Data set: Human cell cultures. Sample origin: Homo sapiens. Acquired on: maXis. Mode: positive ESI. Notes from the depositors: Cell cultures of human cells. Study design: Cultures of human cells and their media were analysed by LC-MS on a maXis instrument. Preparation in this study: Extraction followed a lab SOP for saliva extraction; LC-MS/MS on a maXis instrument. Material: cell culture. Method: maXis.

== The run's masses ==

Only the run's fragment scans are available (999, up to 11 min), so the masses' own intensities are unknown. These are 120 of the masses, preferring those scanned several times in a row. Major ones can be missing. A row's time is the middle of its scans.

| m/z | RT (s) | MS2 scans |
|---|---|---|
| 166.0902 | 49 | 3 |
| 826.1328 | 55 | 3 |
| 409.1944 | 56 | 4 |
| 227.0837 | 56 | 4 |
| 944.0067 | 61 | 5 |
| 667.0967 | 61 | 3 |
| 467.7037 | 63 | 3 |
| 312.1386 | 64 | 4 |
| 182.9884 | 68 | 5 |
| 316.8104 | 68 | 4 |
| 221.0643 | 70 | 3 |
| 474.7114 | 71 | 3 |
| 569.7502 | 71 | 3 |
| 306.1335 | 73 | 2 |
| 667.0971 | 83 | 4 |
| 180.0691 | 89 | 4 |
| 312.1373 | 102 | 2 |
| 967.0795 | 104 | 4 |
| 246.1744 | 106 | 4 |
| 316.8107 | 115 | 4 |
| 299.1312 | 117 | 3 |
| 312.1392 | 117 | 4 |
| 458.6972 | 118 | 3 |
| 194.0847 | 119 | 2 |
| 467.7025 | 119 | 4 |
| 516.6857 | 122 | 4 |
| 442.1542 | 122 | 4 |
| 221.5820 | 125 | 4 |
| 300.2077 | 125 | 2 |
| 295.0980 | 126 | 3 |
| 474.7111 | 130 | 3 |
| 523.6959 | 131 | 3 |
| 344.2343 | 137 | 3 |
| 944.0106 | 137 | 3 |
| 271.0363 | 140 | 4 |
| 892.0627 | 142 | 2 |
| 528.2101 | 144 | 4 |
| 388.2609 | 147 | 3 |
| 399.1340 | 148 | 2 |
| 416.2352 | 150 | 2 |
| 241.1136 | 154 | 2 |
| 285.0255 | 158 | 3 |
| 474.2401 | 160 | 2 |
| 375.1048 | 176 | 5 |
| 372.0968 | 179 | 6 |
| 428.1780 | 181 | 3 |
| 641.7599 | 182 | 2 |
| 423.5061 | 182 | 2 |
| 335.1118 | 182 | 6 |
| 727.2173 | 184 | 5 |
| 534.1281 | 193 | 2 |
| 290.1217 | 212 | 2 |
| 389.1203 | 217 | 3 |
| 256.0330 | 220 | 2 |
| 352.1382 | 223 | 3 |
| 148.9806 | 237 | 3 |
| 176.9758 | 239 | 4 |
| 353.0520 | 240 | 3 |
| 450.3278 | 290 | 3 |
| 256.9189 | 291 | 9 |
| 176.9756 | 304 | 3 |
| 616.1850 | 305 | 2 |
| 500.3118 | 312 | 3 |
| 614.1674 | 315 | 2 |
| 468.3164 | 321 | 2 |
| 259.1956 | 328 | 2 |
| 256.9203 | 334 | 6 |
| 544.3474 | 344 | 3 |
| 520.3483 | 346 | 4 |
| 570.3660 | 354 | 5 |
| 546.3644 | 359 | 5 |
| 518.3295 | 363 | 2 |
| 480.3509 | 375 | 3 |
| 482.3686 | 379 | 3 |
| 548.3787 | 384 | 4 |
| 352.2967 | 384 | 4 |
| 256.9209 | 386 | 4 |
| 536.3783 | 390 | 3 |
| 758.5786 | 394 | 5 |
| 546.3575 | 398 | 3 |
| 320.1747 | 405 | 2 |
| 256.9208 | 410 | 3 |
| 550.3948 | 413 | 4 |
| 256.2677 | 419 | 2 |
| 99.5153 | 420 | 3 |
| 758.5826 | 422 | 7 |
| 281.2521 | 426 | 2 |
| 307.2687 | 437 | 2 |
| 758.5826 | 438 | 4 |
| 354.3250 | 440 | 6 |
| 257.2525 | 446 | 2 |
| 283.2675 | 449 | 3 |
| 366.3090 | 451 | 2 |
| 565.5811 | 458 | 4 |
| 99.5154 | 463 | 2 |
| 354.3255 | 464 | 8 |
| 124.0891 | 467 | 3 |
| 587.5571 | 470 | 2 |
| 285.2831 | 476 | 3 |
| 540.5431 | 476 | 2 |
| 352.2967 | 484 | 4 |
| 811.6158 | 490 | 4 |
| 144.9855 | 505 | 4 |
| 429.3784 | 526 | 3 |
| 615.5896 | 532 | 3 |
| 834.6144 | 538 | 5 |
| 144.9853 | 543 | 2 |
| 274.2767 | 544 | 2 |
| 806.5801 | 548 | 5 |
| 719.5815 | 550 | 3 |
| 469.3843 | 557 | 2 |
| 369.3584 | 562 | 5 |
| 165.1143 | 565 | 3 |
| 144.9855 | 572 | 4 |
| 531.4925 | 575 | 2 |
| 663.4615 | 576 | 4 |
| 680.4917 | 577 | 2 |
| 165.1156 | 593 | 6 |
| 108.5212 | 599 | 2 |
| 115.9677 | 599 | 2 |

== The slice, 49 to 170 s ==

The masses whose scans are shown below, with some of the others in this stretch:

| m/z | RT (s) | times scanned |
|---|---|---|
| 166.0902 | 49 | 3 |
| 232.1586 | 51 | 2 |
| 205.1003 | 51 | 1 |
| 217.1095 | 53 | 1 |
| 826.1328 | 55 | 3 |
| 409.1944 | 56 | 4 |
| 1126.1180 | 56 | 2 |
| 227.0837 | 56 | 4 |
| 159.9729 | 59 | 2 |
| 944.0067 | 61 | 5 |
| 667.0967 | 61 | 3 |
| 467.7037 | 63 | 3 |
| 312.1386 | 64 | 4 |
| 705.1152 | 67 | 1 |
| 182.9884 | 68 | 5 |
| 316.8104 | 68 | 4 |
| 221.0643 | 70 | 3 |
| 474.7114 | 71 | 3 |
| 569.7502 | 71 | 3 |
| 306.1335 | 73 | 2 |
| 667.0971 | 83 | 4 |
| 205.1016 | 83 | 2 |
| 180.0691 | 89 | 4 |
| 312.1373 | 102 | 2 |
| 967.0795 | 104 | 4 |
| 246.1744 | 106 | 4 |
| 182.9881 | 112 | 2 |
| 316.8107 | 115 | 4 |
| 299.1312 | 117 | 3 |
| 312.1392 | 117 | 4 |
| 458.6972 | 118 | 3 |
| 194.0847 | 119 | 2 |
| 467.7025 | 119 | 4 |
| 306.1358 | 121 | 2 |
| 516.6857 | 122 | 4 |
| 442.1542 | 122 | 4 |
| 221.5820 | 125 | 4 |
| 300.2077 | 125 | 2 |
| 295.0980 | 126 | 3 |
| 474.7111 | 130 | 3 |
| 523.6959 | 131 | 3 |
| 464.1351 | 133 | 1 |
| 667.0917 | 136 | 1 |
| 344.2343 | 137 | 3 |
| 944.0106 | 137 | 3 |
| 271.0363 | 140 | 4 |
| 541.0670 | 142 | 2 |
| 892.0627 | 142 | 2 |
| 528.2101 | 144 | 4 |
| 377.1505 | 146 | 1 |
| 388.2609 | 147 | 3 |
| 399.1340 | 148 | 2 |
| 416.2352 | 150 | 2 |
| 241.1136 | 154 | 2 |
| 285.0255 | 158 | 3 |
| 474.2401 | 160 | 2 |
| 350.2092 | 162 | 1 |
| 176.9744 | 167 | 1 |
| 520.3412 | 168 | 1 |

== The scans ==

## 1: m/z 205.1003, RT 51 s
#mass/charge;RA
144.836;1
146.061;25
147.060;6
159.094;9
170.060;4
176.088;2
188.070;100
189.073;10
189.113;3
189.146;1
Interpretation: Likely Tryptophan, NC(Cc1c[nH]c2ccccc12)C(=O)O (C11H12N2O2, [M+H]+).
Fragment ions:
- m/z 188.070 C11H10NO2+ (loss of NH3)
- m/z 159.094 C10H11N2+ tryptophan immonium
- m/z 146.061 C9H8NO+ (loss of C2H5NO)
Candidates for C11H12N2O2 [M+H]+, with the chance of each:
- Tryptophan, NC(Cc1c[nH]c2ccccc12)C(=O)O 0.83
- something else 0.17

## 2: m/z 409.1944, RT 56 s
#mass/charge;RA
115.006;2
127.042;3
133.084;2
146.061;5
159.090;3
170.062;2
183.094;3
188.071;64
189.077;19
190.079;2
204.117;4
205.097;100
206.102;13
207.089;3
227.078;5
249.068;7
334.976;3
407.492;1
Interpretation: Appears at about the same time as scan 1, and the two masses fit one molecule, C11H12N2O2, as [M+H]+ there and [2M+H]+ here. That would make the ion C22H25N4O4+.
Fragment ions:
- m/z 249.068 C15H9N2O2+
- m/z 227.078 C8H11N4O4+
- m/z 205.097 C11H13N2O2+
- m/z 188.071 C11H10NO2+
- m/z 146.061 C9H8NO+

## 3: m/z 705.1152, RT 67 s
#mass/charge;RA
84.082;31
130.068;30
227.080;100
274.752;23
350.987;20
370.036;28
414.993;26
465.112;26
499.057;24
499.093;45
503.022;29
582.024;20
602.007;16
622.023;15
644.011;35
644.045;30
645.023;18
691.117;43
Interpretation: Level 4: C28H32BrF2N2O12+.
Fragment ions:
- m/z 602.007 C23H19BrF2NO11+
- m/z 582.024 C23H21BrNO12+
- m/z 130.068 C6H9FNO+
- m/z 84.082 C5H10N+

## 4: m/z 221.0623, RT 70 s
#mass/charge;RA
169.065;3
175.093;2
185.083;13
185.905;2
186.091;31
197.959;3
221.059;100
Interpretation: C10H10ClN4+; most likely C10H9ClN4 as [M+H]+. No structure assigned.
Fragment ions:
- m/z 221.059 precursor
- m/z 185.083 C10H9N4+ (loss of HCl)
Candidates for C10H9ClN4 [M+H]+, with the chance of each:
- Nc1ccc(Nc2nccc(Cl)n2)cc1 (in silico) 0.07
- 4-N-(5-chloropyrimidin-2-yl)benzene-1,4-diamine, Nc1ccc(Nc2ncc(Cl)cn2)cc1 0.04
- something else 0.89

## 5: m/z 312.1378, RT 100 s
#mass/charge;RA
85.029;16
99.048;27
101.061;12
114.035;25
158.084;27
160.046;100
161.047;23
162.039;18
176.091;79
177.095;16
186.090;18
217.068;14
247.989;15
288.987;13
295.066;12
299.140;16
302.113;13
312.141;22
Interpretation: No annotation.

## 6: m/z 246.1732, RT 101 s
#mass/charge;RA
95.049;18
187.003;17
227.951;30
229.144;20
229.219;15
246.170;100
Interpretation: Tentative composition C12H24NO4+. A better scan would help confirm this.

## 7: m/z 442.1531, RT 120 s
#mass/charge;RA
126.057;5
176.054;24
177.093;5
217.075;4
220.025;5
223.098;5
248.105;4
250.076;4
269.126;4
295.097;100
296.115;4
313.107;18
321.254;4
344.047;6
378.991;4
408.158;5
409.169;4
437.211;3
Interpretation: folic acid, Nc1nc(=O)c2nc(CNc3ccc(C(=O)NC(CCC(=O)O)C(=O)O)cc3)cnc2[nH]1; C19H19N7O6, [M+H]+. No standard was run. Likely class: Carboxylic acids and derivatives.
Fragment ions:
- m/z 313.107 C14H13N6O3+
- m/z 250.076 C13H8N5O+
- m/z 248.105 C12H14N3O3+
- m/z 177.093 C11H13O2+
- m/z 126.057 C6H8NO2+
Candidates for C19H19N7O6 [M+H]+, with the chance of each:
- folic acid, Nc1nc(=O)c2nc(CNc3ccc(C(=O)NC(CCC(=O)O)C(=O)O)cc3)cnc2[nH]1 0.92
- something else 0.08

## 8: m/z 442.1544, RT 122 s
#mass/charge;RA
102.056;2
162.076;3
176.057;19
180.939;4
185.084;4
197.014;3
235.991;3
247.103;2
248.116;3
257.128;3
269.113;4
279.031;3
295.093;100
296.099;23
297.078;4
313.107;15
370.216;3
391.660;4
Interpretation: folic acid, Nc1nc(=O)c2nc(CNc3ccc(C(=O)NC(CCC(=O)O)C(=O)O)cc3)cnc2[nH]1; C19H19N7O6, [M+H]+. No standard was run. Likely class: Carboxylic acids and derivatives.
Fragment ions:
- m/z 185.084 C10H9N4+
Candidates for C19H19N7O6 [M+H]+, with the chance of each:
- folic acid, Nc1nc(=O)c2nc(CNc3ccc(C(=O)NC(CCC(=O)O)C(=O)O)cc3)cnc2[nH]1 0.97
- something else 0.03

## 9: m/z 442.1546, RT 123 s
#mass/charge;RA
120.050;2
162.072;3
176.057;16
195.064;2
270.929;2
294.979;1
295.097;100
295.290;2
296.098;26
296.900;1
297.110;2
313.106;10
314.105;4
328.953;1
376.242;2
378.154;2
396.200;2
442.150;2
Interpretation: folic acid, Nc1nc(=O)c2nc(CNc3ccc(C(=O)NC(CCC(=O)O)C(=O)O)cc3)cnc2[nH]1; C19H19N7O6, [M+H]+. No standard was run.
Fragment ions:
- m/z 442.150 precursor
- m/z 313.106 C14H13N6O3+
Candidates for C19H19N7O6 [M+H]+, with the chance of each:
- folic acid, Nc1nc(=O)c2nc(CNc3ccc(C(=O)NC(CCC(=O)O)C(=O)O)cc3)cnc2[nH]1 0.99
- something else 0.01

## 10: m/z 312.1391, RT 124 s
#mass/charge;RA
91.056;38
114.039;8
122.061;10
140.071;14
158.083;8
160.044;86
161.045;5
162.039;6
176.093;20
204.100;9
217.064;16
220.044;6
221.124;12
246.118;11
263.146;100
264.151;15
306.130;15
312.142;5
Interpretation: Formula candidates: C14H22N3O3S+, score 0.14.

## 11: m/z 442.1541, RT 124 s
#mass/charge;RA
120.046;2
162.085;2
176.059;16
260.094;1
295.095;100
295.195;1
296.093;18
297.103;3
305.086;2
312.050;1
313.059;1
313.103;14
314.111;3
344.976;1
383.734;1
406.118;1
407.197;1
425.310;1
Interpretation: folic acid, Nc1nc(=O)c2nc(CNc3ccc(C(=O)NC(CCC(=O)O)C(=O)O)cc3)cnc2[nH]1; C19H19N7O6, [M+H]+. No standard was run. Likely class: Carboxylic acids and derivatives.
Candidates for C19H19N7O6 [M+H]+, with the chance of each:
- folic acid, Nc1nc(=O)c2nc(CNc3ccc(C(=O)NC(CCC(=O)O)C(=O)O)cc3)cnc2[nH]1 0.97
- something else 0.03

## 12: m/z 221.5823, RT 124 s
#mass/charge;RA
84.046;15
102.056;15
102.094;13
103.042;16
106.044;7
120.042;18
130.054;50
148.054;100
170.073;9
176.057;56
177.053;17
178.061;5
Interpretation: Not annotated.

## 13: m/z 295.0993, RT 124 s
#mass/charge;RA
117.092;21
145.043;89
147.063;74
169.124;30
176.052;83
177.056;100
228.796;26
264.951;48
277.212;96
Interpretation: Tentative composition C14H11N6O2+. A better scan would help confirm this.

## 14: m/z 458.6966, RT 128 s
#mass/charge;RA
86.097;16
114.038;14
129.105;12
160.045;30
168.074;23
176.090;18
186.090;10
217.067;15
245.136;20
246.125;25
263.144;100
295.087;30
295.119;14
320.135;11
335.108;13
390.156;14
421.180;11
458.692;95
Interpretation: Fragments with one fitting formula: 129.105 C6H13N2O+, 86.097 C5H12N+.

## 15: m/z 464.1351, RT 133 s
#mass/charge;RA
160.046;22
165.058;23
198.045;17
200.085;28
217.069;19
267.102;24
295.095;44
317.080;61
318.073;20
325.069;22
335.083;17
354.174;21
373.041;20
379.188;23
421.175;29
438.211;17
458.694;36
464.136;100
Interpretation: Tentatively folic acid, Nc1nc(=O)c2nc(CNc3ccc(C(=O)NC(CCC(=O)O)C(=O)O)cc3)cnc2[nH]1 (C19H19N7O6, [M+Na]+).
Candidates for C19H19N7O6 [M+Na]+, with the chance of each:
- folic acid, Nc1nc(=O)c2nc(CNc3ccc(C(=O)NC(CCC(=O)O)C(=O)O)cc3)cnc2[nH]1 0.56
- Nc1nc(N)c2nc(COc3ccc(C(=O)NC(CCC(=O)O)C(=O)O)cc3)cnc2n1 0.04
- something else 0.40

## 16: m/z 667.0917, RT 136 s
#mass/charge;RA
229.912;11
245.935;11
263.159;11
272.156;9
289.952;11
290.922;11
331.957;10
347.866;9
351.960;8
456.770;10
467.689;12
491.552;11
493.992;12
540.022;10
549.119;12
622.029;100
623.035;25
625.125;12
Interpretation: Precursor loses C2H7N to 622.029.

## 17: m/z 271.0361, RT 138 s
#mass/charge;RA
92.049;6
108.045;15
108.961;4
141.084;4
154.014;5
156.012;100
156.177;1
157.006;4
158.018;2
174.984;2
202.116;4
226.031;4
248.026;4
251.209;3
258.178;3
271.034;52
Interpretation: sulfamethizole, Cc1nnc(NS(=O)(=O)c2ccc(N)cc2)s1; C9H10N4O2S2, [M+H]+. No standard was run. Likely class: Benzene and substituted derivatives.
Fragment ions:
- m/z 271.034 precursor
- m/z 156.012 C6H6NO2S+ from *S(=O)(=O)c1ccc(N)cc1
- m/z 108.045 C6H6NO+
- m/z 92.049 C6H6N+ from *c1ccc(N)cc1
Candidates for C9H10N4O2S2 [M+H]+, with the chance of each:
- sulfamethizole, Cc1nnc(NS(=O)(=O)c2ccc(N)cc2)s1 0.90
- something else 0.10

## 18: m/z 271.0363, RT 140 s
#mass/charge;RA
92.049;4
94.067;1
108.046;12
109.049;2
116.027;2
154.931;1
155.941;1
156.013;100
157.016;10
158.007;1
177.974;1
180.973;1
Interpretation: sulfamethizole, Cc1nnc(NS(=O)(=O)c2ccc(N)cc2)s1; C9H10N4O2S2, [M+H]+. No standard was run. Likely class: Benzene and substituted derivatives.
Fragment ions:
- m/z 156.013 C6H6NO2S+ from *S(=O)(=O)c1ccc(N)cc1
- m/z 108.046 C6H6NO+
Candidates for C9H10N4O2S2 [M+H]+, with the chance of each:
- sulfamethizole, Cc1nnc(NS(=O)(=O)c2ccc(N)cc2)s1 0.94
- something else 0.06

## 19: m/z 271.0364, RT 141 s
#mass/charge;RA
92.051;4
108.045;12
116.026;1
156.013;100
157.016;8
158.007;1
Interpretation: sulfamethizole, Cc1nnc(NS(=O)(=O)c2ccc(N)cc2)s1; C9H10N4O2S2, [M+H]+. No standard was run. Likely class: Benzene and substituted derivatives.
Fragment ions:
- m/z 156.013 C6H6NO2S+ from *S(=O)(=O)c1ccc(N)cc1
- m/z 108.045 C6H6NO+
Candidates for C9H10N4O2S2 [M+H]+, with the chance of each:
- sulfamethizole, Cc1nnc(NS(=O)(=O)c2ccc(N)cc2)s1 0.94
- something else 0.06

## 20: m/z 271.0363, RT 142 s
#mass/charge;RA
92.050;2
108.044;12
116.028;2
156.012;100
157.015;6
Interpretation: sulfamethizole, Cc1nnc(NS(=O)(=O)c2ccc(N)cc2)s1; C9H10N4O2S2, [M+H]+. No standard was run. Likely class: Benzene and substituted derivatives.
Fragment ions:
- m/z 156.012 C6H6NO2S+ from *S(=O)(=O)c1ccc(N)cc1
- m/z 108.044 C6H6NO+
Candidates for C9H10N4O2S2 [M+H]+, with the chance of each:
- sulfamethizole, Cc1nnc(NS(=O)(=O)c2ccc(N)cc2)s1 0.94
- something else 0.06

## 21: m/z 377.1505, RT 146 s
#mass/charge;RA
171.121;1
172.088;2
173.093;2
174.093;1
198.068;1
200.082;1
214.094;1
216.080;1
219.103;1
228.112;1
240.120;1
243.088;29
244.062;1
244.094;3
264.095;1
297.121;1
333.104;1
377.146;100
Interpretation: Riboflavin, Cc1cc2nc3c(=O)[nH]c(=O)nc-3n(CC(O)C(O)C(O)CO)c2cc1C; C17H20N4O6, [M+H]+. No standard was run.
Fragment ions:
- m/z 377.146 precursor
- m/z 173.093 C7H13N2O3+
- m/z 172.088 C10H10N3+
Candidates for C17H20N4O6 [M+H]+, with the chance of each:
- Riboflavin, Cc1cc2nc3c(=O)[nH]c(=O)nc-3n(CC(O)C(O)C(O)CO)c2cc1C 0.90
- something else 0.10

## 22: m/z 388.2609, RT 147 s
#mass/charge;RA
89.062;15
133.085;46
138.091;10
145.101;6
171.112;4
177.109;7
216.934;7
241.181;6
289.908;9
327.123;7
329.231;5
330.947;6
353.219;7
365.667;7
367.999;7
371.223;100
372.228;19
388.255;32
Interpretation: The ion is C16H38NO9+. A better scan would help confirm this. Much of the strong signal is not assigned to this ion.

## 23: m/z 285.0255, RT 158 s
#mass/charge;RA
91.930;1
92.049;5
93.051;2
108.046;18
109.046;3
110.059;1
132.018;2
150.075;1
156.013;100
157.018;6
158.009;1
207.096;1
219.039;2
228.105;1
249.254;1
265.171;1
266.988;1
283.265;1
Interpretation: Sulfachloropyridazine, Nc1ccc(S(=O)(=O)Nc2ccc(Cl)nn2)cc1; C10H9ClN4O2S, [M+H]+. No standard was run. Likely class: Benzene and substituted derivatives.
Fragment ions:
- m/z 156.013 C6H6NO2S+ from *S(=O)(=O)c1ccc(N)cc1
- m/z 92.049 C6H6N+ from *c1ccc(N)cc1
Candidates for C10H9ClN4O2S [M+H]+, with the chance of each:
- Sulfachloropyridazine, Nc1ccc(S(=O)(=O)Nc2ccc(Cl)nn2)cc1 0.90
- Sulfaclozine, Nc1ccc(S(=O)(=O)Nc2cncc(Cl)n2)cc1 0.04
- something else 0.06

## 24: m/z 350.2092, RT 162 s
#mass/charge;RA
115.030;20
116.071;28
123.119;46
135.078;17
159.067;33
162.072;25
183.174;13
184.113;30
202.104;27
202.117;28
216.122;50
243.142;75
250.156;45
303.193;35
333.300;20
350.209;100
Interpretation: Fragments with one fitting formula: 123.119 C9H15+, 116.071 C5H10NO2+.

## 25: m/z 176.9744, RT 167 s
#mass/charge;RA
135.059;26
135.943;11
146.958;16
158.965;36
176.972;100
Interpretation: Likely inorganic or metal-containing ion. A better scan would help confirm this.

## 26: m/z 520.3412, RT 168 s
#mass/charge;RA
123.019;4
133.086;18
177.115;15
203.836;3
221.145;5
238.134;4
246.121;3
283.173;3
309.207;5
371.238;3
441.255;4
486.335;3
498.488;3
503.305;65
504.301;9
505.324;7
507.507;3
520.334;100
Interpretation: The ion is C22H50NO12+.
Fragment ions:
- m/z 520.334 precursor
- m/z 504.301 C21H46NO12+ (loss of CH4)
- m/z 503.305 C22H47O12+ (loss of NH3)
- m/z 133.086 C6H13O3+

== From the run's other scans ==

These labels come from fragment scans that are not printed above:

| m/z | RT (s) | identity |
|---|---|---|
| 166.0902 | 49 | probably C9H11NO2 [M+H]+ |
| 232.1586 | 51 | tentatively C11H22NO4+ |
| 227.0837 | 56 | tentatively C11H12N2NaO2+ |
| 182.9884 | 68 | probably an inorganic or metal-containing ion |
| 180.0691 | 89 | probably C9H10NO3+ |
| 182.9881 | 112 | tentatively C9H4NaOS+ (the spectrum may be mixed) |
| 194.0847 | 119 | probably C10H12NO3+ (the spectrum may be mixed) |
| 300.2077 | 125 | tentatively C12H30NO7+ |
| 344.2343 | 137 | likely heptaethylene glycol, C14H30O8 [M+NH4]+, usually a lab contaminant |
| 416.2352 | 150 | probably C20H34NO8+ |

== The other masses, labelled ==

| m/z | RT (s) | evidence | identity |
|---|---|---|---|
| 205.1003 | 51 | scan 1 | likely Tryptophan, C11H12N2O2 [M+H]+ |
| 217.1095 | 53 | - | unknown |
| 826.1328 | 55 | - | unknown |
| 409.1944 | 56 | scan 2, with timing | probably [2M+H]+ of the molecule that gives 205.1003 (likely Tryptophan) |
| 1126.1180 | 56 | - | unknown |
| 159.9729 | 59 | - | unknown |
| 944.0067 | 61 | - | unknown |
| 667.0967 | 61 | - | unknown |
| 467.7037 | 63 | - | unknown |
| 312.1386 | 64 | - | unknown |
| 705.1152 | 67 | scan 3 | C28H32BrF2N2O12+ |
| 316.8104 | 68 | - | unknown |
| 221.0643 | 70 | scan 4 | probably C10H9ClN4 [M+H]+ |
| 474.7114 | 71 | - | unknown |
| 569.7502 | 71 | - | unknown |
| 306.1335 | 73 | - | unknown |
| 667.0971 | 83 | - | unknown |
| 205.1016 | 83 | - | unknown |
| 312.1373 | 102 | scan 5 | unknown |
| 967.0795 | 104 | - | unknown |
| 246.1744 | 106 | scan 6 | tentatively C12H24NO4+ |
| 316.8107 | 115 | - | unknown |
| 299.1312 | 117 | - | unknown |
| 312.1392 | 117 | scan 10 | unknown |
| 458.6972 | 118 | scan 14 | unknown |
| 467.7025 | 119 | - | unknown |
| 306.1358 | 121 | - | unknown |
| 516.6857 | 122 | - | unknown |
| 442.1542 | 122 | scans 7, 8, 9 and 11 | folic acid, C19H19N7O6 [M+H]+ |
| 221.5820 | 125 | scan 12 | unknown |
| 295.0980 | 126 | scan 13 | tentatively C14H11N6O2+ |
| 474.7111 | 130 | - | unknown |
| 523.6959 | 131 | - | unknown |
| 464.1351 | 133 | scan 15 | tentatively folic acid, C19H19N7O6 [M+Na]+ |
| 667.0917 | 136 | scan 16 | unknown |
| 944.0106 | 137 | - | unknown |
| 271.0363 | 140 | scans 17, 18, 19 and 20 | sulfamethizole, C9H10N4O2S2 [M+H]+, often an added standard |
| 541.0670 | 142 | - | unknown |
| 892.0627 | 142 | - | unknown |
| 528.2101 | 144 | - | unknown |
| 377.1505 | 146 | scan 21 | Riboflavin, C17H20N4O6 [M+H]+ |
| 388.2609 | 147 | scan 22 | probably C16H38NO9+ (the spectrum may be mixed) |
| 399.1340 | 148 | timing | probably [M+Na]+ of the molecule that gives 377.1505 (Riboflavin) |
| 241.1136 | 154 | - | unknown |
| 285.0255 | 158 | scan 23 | Sulfachloropyridazine, C10H9ClN4O2S [M+H]+, often an added standard |
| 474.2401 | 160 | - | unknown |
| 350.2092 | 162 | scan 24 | unknown |
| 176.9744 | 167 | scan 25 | probably an inorganic or metal-containing ion |
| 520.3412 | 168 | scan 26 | C22H50NO12+ |

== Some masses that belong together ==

- At 51 s, 2 masses probably come from one molecule, likely Tryptophan (C11H12N2O2): 205.1003 [M+H]+ and 409.1944 [2M+H]+.
- At 146 s, 2 masses probably come from one molecule, Riboflavin (C17H20N4O6): 377.1505 [M+H]+ and 399.1340 [M+Na]+.